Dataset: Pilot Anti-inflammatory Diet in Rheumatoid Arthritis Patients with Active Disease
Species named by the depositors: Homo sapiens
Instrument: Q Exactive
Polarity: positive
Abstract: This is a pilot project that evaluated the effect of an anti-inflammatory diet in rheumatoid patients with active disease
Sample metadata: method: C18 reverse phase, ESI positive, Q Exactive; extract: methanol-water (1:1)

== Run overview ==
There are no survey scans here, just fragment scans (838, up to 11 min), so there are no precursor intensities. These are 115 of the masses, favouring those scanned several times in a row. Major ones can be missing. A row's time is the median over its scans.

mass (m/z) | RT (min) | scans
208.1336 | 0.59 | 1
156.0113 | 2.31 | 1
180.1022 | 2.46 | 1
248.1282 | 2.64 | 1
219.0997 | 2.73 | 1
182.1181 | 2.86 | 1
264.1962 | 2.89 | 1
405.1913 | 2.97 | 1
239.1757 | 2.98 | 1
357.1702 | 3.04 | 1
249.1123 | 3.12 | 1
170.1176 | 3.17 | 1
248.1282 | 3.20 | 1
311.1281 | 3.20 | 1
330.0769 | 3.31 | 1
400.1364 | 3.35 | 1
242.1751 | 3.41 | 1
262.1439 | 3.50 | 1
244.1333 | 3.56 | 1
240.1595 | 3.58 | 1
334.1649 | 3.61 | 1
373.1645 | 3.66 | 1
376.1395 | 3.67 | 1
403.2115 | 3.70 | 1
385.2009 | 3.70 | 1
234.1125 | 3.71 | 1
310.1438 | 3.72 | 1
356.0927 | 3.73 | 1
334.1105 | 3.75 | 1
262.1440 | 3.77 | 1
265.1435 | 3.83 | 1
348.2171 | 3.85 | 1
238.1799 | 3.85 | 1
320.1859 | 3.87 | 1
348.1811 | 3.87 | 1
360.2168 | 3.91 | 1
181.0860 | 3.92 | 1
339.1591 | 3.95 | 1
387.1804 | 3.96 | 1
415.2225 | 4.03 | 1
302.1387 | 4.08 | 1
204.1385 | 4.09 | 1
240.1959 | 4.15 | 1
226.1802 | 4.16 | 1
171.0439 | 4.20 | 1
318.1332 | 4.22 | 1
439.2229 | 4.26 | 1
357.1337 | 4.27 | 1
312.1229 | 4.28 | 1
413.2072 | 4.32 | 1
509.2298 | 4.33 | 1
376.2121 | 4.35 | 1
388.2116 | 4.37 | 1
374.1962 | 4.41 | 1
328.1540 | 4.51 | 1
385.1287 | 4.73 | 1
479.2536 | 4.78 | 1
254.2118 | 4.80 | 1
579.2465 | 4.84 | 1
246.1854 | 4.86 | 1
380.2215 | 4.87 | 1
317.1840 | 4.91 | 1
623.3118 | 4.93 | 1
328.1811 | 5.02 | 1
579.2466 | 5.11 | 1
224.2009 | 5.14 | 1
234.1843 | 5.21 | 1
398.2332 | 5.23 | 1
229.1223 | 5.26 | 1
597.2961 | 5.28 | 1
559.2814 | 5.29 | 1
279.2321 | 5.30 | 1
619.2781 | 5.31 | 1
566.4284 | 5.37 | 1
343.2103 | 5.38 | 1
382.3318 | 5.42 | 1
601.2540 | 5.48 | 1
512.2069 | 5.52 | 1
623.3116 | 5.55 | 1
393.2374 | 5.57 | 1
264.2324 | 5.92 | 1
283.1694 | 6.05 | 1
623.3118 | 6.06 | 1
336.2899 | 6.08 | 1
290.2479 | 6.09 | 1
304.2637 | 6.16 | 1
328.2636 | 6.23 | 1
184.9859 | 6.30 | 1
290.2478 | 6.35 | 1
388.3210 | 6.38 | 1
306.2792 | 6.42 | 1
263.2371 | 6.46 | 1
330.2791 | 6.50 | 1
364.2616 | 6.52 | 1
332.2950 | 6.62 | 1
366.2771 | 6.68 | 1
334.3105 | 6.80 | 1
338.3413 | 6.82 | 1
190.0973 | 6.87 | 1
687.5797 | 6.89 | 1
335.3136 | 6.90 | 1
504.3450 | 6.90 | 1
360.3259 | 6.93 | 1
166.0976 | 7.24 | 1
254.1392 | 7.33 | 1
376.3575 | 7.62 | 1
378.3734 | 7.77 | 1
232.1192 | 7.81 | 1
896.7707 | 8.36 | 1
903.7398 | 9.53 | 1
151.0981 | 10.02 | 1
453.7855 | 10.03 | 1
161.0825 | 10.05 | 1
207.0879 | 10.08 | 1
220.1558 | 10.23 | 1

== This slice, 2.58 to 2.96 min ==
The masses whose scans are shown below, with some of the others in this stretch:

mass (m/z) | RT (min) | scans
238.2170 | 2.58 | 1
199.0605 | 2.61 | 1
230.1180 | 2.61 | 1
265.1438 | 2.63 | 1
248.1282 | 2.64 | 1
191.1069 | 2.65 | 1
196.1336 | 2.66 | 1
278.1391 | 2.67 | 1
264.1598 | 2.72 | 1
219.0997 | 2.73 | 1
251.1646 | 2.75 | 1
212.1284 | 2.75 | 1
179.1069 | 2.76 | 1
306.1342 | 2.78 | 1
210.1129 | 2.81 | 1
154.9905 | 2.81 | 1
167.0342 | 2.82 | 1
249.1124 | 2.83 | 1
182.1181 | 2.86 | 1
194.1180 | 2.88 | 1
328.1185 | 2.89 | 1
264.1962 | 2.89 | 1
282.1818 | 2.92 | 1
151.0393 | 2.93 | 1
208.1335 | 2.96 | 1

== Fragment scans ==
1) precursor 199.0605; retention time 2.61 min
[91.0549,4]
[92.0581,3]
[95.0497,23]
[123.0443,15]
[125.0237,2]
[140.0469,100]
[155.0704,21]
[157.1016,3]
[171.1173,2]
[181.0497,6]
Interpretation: Syringic acid, C9H10O5, [M+H]+, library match (level 2). SMILES COc1cc(C(=O)O)cc(OC)c1O.
Peak assignments:
- 181.0497 = C9H9O4+ (H2O lost)
- 155.0704 = C8H11O3+ (CO2 lost)
- 140.0469 = C7H8O3+•
- 125.0237 = C6H5O3+ (C3H6O2 lost)
- 123.0443 = C7H7O2+ (C2H4O3 lost)
- 95.0497 = C6H7O+

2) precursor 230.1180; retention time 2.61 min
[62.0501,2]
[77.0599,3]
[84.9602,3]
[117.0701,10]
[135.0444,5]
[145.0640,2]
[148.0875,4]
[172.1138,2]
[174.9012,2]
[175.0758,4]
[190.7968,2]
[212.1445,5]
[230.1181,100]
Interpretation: Best ion formula, uncertain: C14H16NO2+.

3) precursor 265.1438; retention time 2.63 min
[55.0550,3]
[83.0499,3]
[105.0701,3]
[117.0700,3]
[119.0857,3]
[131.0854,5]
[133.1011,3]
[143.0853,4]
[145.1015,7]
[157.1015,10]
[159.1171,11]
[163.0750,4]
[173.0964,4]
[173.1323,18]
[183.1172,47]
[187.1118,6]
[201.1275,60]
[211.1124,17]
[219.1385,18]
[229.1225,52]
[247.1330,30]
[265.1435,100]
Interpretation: Likely formula C15H20O4 ([M+H]+, ion C15H21O4+). Class: Prenol lipids.
Peak assignments:
- 265.1435 = precursor
- 247.1330 = C15H19O3+ (H2O lost)
- 229.1225 = C15H17O2+ (2 H2O lost)
- 219.1385 = C14H19O2+ (CH2O2 lost)
- 211.1124 = C15H15O+ (3 H2O lost)
- 201.1275 = C14H17O+ (CH2O2 + H2O lost)
- 187.1118 = C13H15O+ (C2H6O3 lost)
- 183.1172 = C14H15+
- 173.1323 = C13H17+ (C2H4O4 lost)
- 173.0964 = C12H13O+ (C3H8O3 lost)
- 163.0750 = C10H11O2+
- 159.1171 = C12H15+
- 157.1015 = C12H13+
- 145.1015 = C11H13+
- 143.0853 = C11H11+
- 133.1011 = C10H13+
- 131.0854 = C10H11+
- 119.0857 = C9H11+
- 117.0700 = C9H9+
- 105.0701 = C8H9+
- 83.0499 = C5H7O+
- 55.0550 = C4H7+

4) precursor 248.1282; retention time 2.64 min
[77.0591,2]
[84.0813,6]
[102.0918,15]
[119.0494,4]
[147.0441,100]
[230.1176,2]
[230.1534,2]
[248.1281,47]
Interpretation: Likely formula C14H17NO3 ([M+H]+, ion C14H18NO3+).
Peak assignments:
- 248.1281 = precursor
- 147.0441 = C9H7O2+
- 102.0918 = C5H12NO+
- 84.0813 = C5H10N+
Chance of each structure for C14H17NO3 [M+H]+:
- O=C(C=Cc1ccc(O)cc1)N1CCCC(O)C1 (12%)
- O=C(C=Cc1ccc(O)cc1)N1CCCC1CO (5%)
- something else (83%)

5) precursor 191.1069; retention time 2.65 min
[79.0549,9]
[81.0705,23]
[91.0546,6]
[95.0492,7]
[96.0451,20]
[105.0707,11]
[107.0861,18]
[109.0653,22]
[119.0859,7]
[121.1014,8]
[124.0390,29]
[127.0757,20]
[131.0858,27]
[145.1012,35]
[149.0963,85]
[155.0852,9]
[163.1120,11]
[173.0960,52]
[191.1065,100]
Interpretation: The ion is C12H15O2+.
Peak assignments:
- 191.1065 = precursor
- 173.0960 = C12H13O+ (H2O lost)
- 163.1120 = C11H15O+ (CO lost)
- 155.0852 = C12H11+ (2 H2O lost)
- 149.0963 = C10H13O+ (C2H2O lost)
- 145.1012 = C11H13+ (CH2O2 lost)
- 131.0858 = C10H11+ (C2H4O2 lost)
- 127.0757 = C7H11O2+ (C5H4 lost)
- 121.1014 = C9H13+ (C3H2O2 lost)
- 119.0859 = C9H11+ (C3H4O2 lost)
- 109.0653 = C7H9O+ (C5H6O lost)
- 107.0861 = C8H11+ (C4H4O2 lost)
- 105.0707 = C8H9+ (C4H6O2 lost)
- 95.0492 = C6H7O+ (C6H8O lost)
- 91.0546 = C7H7+
- 81.0705 = C6H9+
- 79.0549 = C6H7+

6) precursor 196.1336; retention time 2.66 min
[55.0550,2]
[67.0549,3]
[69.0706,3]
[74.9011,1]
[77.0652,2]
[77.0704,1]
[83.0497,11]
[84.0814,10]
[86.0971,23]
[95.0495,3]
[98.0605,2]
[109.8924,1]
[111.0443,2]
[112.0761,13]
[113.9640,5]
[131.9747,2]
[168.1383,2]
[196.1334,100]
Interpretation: The ion is C11H18NO2+.
Peak assignments:
- 196.1334 = precursor
- 168.1383 = C10H18NO+ (CO lost)
- 112.0761 = C6H10NO+ (C5H8O lost)
- 111.0443 = C6H7O2+ (C5H11N lost)
- 98.0605 = C5H8NO+ (C6H10O lost)
- 95.0495 = C6H7O+
- 86.0971 = C5H12N+
- 84.0814 = C5H10N+
- 83.0497 = C5H7O+
- 69.0706 = C5H9+
- 67.0549 = C5H7+
- 55.0550 = C4H7+

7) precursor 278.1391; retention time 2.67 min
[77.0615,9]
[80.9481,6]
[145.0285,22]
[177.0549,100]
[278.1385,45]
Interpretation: Best ion formula, uncertain: C15H20NO4+.
Peak assignments:
- 278.1385 = precursor
- 177.0549 = C10H9O3+
- 145.0285 = C9H5O2+

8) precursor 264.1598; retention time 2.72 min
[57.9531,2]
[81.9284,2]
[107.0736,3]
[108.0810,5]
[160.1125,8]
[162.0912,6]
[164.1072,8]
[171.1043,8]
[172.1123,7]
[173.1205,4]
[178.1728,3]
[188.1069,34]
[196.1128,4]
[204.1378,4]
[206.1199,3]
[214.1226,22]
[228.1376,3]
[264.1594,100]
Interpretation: The ion is C15H22NO3+.
Peak assignments:
- 264.1594 = precursor
- 214.1226 = C14H16NO+
- 204.1378 = C13H18NO+ (C2H4O2 lost)
- 196.1128 = C14H14N+
- 188.1069 = C12H14NO+ (C3H8O2 lost)
- 173.1205 = C12H15N+•
- 172.1123 = C12H14N+ (C3H8O3 lost)
- 171.1043 = C12H13N+•
- 164.1072 = C10H14NO+
- 162.0912 = C10H12NO+
- 160.1125 = C11H14N+
- 108.0810 = C7H10N+

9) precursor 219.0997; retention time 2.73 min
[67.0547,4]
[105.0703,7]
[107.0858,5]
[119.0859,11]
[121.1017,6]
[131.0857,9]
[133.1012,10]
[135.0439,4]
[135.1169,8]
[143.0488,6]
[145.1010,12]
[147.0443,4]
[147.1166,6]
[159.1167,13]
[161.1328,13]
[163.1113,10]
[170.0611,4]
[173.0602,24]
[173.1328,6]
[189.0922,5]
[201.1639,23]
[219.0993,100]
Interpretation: Best ion formula, uncertain: C11H16NaO3+. This ion alone may not settle the call.

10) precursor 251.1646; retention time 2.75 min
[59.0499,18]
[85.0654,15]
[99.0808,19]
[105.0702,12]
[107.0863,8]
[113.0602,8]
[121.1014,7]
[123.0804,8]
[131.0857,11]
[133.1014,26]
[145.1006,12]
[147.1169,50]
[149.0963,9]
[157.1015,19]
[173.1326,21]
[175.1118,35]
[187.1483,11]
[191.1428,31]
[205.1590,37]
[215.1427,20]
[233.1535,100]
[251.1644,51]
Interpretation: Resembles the [M+H]+ spectrum of 8-Epi-Xanthatine (C=C1C(=O)OC2CC(C)C(C=CC(C)=O)=CCC12, m/z 247.1329); the precursor differs by +H4. Ion C15H23O3+, neutral C15H22O3. Treat the relationship as a lead only.
Peak assignments:
- 251.1644 = precursor
- 233.1535 = C15H21O2+ (H2O lost)
- 215.1427 = C15H19O+ (2 H2O lost)
- 205.1590 = C14H21O+ (CH2O2 lost)
- 191.1428 = C13H19O+ (C2H4O2 lost)
- 187.1483 = C14H19+ (CH2O2 + H2O lost)
- 175.1118 = C12H15O+ (C3H8O2 lost)
- 173.1326 = C13H17+ (C2H6O3 lost)
- 157.1015 = C12H13+
- 149.0963 = C10H13O+
- 147.1169 = C11H15+
- 145.1006 = C11H13+
- 133.1014 = C10H13+
- 131.0857 = C10H11+
- 121.1014 = C9H13+
- 105.0702 = C8H9+
- 99.0808 = C6H11O+

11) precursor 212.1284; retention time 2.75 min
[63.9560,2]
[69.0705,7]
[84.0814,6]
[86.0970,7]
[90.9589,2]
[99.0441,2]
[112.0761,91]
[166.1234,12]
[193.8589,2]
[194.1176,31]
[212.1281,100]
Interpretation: The ion is C11H18NO3+.
Peak assignments:
- 212.1281 = precursor
- 194.1176 = C11H16NO2+ (H2O lost)
- 166.1234 = C10H16NO+ (CH2O2 lost)
- 112.0761 = C6H10NO+
- 86.0970 = C5H12N+
- 84.0814 = C5H10N+
- 69.0705 = C5H9+

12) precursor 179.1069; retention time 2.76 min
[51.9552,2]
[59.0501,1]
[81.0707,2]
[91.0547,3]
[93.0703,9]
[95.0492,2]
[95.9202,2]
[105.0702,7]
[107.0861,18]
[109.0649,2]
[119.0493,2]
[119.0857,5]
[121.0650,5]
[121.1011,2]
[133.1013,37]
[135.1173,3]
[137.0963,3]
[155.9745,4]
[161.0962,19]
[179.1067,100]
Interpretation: The ion is C11H15O2+.
Peak assignments:
- 179.1067 = precursor
- 161.0962 = C11H13O+ (H2O lost)
- 137.0963 = C9H13O+ (C2H2O lost)
- 135.1173 = C10H15+ (CO2 lost)
- 133.1013 = C10H13+ (CH2O2 lost)
- 121.1011 = C9H13+ (C2H2O2 lost)
- 121.0650 = C8H9O+ (C3H6O lost)
- 119.0857 = C9H11+ (C2H4O2 lost)
- 119.0493 = C8H7O+ (C3H8O lost)
- 109.0649 = C7H9O+ (C4H6O lost)
- 107.0861 = C8H11+ (C3H4O2 lost)
- 105.0702 = C8H9+ (C3H6O2 lost)
- 95.0492 = C6H7O+ (C5H8O lost)
- 93.0703 = C7H9+ (C4H6O2 lost)
- 91.0547 = C7H7+ (C4H8O2 lost)
- 81.0707 = C6H9+ (C5H6O2 lost)

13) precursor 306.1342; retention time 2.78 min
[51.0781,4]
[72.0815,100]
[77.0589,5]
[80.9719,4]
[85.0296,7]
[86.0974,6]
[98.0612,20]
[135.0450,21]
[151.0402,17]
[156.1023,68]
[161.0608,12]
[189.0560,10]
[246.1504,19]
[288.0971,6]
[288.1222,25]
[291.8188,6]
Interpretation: Best ion formula, uncertain: C16H20NO5+.
Peak assignments:
- 161.0608 = C10H9O2+
- 156.1023 = C8H14NO2+
- 151.0402 = C8H7O3+
- 135.0450 = C8H7O2+
- 98.0612 = C5H8NO+
- 86.0974 = C5H12N+
- 77.0589 = C3H9O2+
- 72.0815 = C4H10N+

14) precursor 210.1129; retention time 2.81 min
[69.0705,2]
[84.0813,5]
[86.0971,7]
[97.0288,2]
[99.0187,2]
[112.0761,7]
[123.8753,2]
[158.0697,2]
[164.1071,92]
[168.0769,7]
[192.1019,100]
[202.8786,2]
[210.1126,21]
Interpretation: Likely formula C11H15NO3 ([M+H]+, ion C11H16NO3+).
Peak assignments:
- 210.1126 = precursor
- 192.1019 = C11H14NO2+ (H2O lost)
- 164.1071 = C10H14NO+ (CH2O2 lost)
- 112.0761 = C6H10NO+ (C5H6O2 lost)
- 86.0971 = C5H12N+
- 84.0813 = C5H10N+
Chance of each structure for C11H15NO3 [M+H]+:
- O=C(C(O)c1ccco1)N1CCCCC1 (in silico) (7%)
- 1-pent-4-ynoylpiperidine-2-carboxylic acid, C#CCCC(=O)N1CCCCC1C(=O)O (3%)
- something else (90%)

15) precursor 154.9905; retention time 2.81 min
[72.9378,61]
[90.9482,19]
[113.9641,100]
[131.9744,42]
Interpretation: Likely inorganic or metal-containing ion.

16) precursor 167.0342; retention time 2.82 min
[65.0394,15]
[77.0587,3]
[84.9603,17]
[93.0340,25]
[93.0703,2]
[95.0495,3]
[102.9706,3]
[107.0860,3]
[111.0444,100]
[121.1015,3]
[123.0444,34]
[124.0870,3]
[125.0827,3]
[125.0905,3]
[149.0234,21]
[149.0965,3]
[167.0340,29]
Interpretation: Likely formula C8H6O4 ([M+H]+, ion C8H7O4+).
Peak assignments:
- 167.0340 = precursor
- 149.0234 = C8H5O3+ (H2O lost)
- 123.0444 = C7H7O2+ (CO2 lost)
- 111.0444 = C6H7O2+ (C2O2 lost)
- 93.0340 = C6H5O+ (C2H2O3 lost)
- 65.0394 = C5H5+

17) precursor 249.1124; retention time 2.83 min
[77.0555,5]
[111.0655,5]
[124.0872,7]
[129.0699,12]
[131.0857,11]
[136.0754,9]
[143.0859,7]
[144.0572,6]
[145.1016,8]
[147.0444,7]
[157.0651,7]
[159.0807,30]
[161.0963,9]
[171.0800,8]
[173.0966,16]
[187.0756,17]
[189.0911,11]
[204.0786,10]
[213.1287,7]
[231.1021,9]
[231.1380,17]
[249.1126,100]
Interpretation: The ion is C14H17O4+.
Peak assignments:
- 249.1126 = precursor
- 231.1021 = C14H15O3+ (H2O lost)
- 204.0786 = C12H12O3+•
- 189.0911 = C12H13O2+ (C2H4O2 lost)
- 187.0756 = C12H11O2+ (C2H6O2 lost)
- 173.0966 = C12H13O+ (C2H4O3 lost)
- 171.0800 = C12H11O+ (C2H6O3 lost)
- 161.0963 = C11H13O+ (C3H4O3 lost)
- 159.0807 = C11H11O+ (C3H6O3 lost)
- 157.0651 = C11H9O+ (C3H8O3 lost)
- 147.0444 = C9H7O2+
- 145.1016 = C11H13+
- 144.0572 = C10H8O+•
- 143.0859 = C11H11+
- 131.0857 = C10H11+
- 129.0699 = C10H9+

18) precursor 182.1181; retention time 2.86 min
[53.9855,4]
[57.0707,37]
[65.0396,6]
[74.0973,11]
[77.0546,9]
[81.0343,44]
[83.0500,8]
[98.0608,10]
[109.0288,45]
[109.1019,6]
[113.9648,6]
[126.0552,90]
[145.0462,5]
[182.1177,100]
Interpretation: Likely formula C10H15NO2 ([M+H]+, ion C10H16NO2+).
Peak assignments:
- 182.1177 = precursor
- 126.0552 = C6H8NO2+ (C4H8 lost)
- 109.1019 = C8H13+ (C2H3NO2 lost)
- 109.0288 = C6H5O2+ (C4H11N lost)
- 98.0608 = C5H8NO+ (C5H8O lost)
- 83.0500 = C5H7O+ (C5H9NO lost)
- 81.0343 = C5H5O+
- 74.0973 = C4H12N+
- 65.0396 = C5H5+
- 57.0707 = C4H9+
Chance of each structure for C10H15NO2 [M+H]+:
- CC(C)CNC(=O)C=CC=CC=O (in silico) (24%)
- something else (76%)

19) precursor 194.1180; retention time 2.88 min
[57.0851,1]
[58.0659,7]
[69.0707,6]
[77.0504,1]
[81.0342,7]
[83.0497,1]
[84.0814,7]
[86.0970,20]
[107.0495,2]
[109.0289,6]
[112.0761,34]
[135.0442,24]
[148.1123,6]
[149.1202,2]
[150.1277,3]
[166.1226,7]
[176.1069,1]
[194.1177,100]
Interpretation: Likely formula C11H15NO2 ([M+H]+, ion C11H16NO2+).
Peak assignments:
- 194.1177 = precursor
- 166.1226 = C10H16NO+ (CO lost)
- 150.1277 = C10H16N+ (CO2 lost)
- 148.1123 = C10H14N+ (CH2O2 lost)
- 135.0442 = C8H7O2+ (C3H9N lost)
- 112.0761 = C6H10NO+ (C5H6O lost)
- 109.0289 = C6H5O2+ (C5H11N lost)
- 107.0495 = C7H7O+ (C4H9NO lost)
- 86.0970 = C5H12N+
- 84.0814 = C5H10N+
- 81.0342 = C5H5O+
- 69.0707 = C5H9+
- 58.0659 = C3H8N+
Chance of each structure for C11H15NO2 [M+H]+:
- 2-(furan-2-yl)-1-piperidin-1-ylethanone, O=C(Cc1ccco1)N1CCCCC1 (45%)
- something else (55%)

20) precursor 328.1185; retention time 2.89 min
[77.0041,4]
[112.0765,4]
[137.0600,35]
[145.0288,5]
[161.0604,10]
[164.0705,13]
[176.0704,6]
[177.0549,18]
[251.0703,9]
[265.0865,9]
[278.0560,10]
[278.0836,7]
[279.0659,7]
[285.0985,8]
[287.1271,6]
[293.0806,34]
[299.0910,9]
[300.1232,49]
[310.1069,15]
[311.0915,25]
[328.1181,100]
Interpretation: Best ion formula, uncertain: C18H18NO5+.
Peak assignments:
- 328.1181 = precursor
- 311.0915 = C18H15O5+ (NH3 lost)
- 310.1069 = C18H16NO4+ (H2O lost)
- 300.1232 = C17H18NO4+ (CO lost)
- 299.0910 = C17H15O5+ (CH3N lost)
- 293.0806 = C18H13O4+ (H2O + NH3 lost)
- 279.0659 = C17H11O4+
- 265.0865 = C17H13O3+ (CH5NO2 lost)
- 251.0703 = C16H11O3+ (C2H7NO2 lost)
- 177.0549 = C10H9O3+
- 176.0704 = C10H10NO2+
- 164.0705 = C9H10NO2+
- 161.0604 = C10H9O2+
- 145.0288 = C9H5O2+
- 137.0600 = C8H9O2+
- 112.0765 = C6H10NO+

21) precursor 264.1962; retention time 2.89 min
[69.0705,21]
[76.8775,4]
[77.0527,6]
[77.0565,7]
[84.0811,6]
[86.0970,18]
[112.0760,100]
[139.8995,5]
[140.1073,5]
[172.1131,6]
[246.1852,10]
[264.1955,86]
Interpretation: The ion is C16H26NO2+.
Peak assignments:
- 264.1955 = precursor
- 246.1852 = C16H24NO+ (H2O lost)
- 140.1073 = C8H14NO+
- 112.0760 = C6H10NO+
- 86.0970 = C5H12N+
- 84.0811 = C5H10N+
- 69.0705 = C5H9+

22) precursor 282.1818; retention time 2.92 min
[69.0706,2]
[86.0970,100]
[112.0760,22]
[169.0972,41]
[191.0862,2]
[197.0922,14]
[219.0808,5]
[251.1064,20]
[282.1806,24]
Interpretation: Candidate ion formulas, none certain: C14H24N3O3+ 0.75. If right, neutral C14H23N3O3, [M+H]+. Under C14H24N3O3+: assigned product ions: 197.0922 C9H13N2O3+, 169.0972 C8H13N2O2+, 112.0760 C6H10NO+, 86.0970 C5H12N+.

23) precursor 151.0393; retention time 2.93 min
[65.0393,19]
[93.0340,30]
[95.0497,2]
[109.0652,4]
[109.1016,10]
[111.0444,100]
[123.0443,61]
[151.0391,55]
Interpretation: Likely formula C8H6O3 ([M+H]+, ion C8H7O3+).
Peak assignments:
- 151.0391 = precursor
- 123.0443 = C7H7O2+ (CO lost)
- 93.0340 = C6H5O+ (C2H2O2 lost)
- 65.0393 = C5H5+ (C3H2O3 lost)
Chance of each structure for C8H6O3 [M+H]+:
- Piperonal, O=Cc1ccc2c(c1)OCO2 (32%)
- 2,4-dioxabicyclo[3.3.1]nona-1(9),5,7-triene-6-carbaldehyde, O=Cc1ccc2cc1OCO2 (5%)
- something else (63%)

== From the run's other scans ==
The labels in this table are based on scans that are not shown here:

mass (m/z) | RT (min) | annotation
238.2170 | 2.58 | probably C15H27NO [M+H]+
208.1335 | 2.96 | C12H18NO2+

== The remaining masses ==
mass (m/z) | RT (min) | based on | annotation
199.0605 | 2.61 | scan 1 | putatively Syringic acid, C9H10O5 [M+H]+
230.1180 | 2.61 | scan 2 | tentatively C14H16NO2+
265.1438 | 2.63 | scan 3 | probably C15H20O4 [M+H]+
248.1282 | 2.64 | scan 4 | probably C14H17NO3 [M+H]+
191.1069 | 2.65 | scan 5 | C12H15O2+
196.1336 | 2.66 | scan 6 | C11H18NO2+
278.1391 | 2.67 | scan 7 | tentatively C15H20NO4+
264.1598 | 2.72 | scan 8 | C15H22NO3+
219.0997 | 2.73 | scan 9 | tentatively C11H16NaO3+
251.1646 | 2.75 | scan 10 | probably C15H22O3 [M+H]+
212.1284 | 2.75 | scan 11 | C11H18NO3+
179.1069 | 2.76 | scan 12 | C11H15O2+
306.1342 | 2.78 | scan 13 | tentatively C16H20NO5+
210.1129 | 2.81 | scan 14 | probably C11H15NO3 [M+H]+
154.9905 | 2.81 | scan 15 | probably an inorganic or metal-containing ion
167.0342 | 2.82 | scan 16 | probably C8H6O4 [M+H]+
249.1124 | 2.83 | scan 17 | C14H17O4+
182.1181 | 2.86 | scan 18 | probably C10H15NO2 [M+H]+
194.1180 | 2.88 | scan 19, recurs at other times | probably C11H15NO2 [M+H]+ (perhaps background, or a peak's tail)
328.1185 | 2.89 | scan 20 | tentatively C18H18NO5+
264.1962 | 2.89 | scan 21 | C16H26NO2+
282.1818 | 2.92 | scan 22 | unassigned
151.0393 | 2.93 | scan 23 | probably C8H6O3 [M+H]+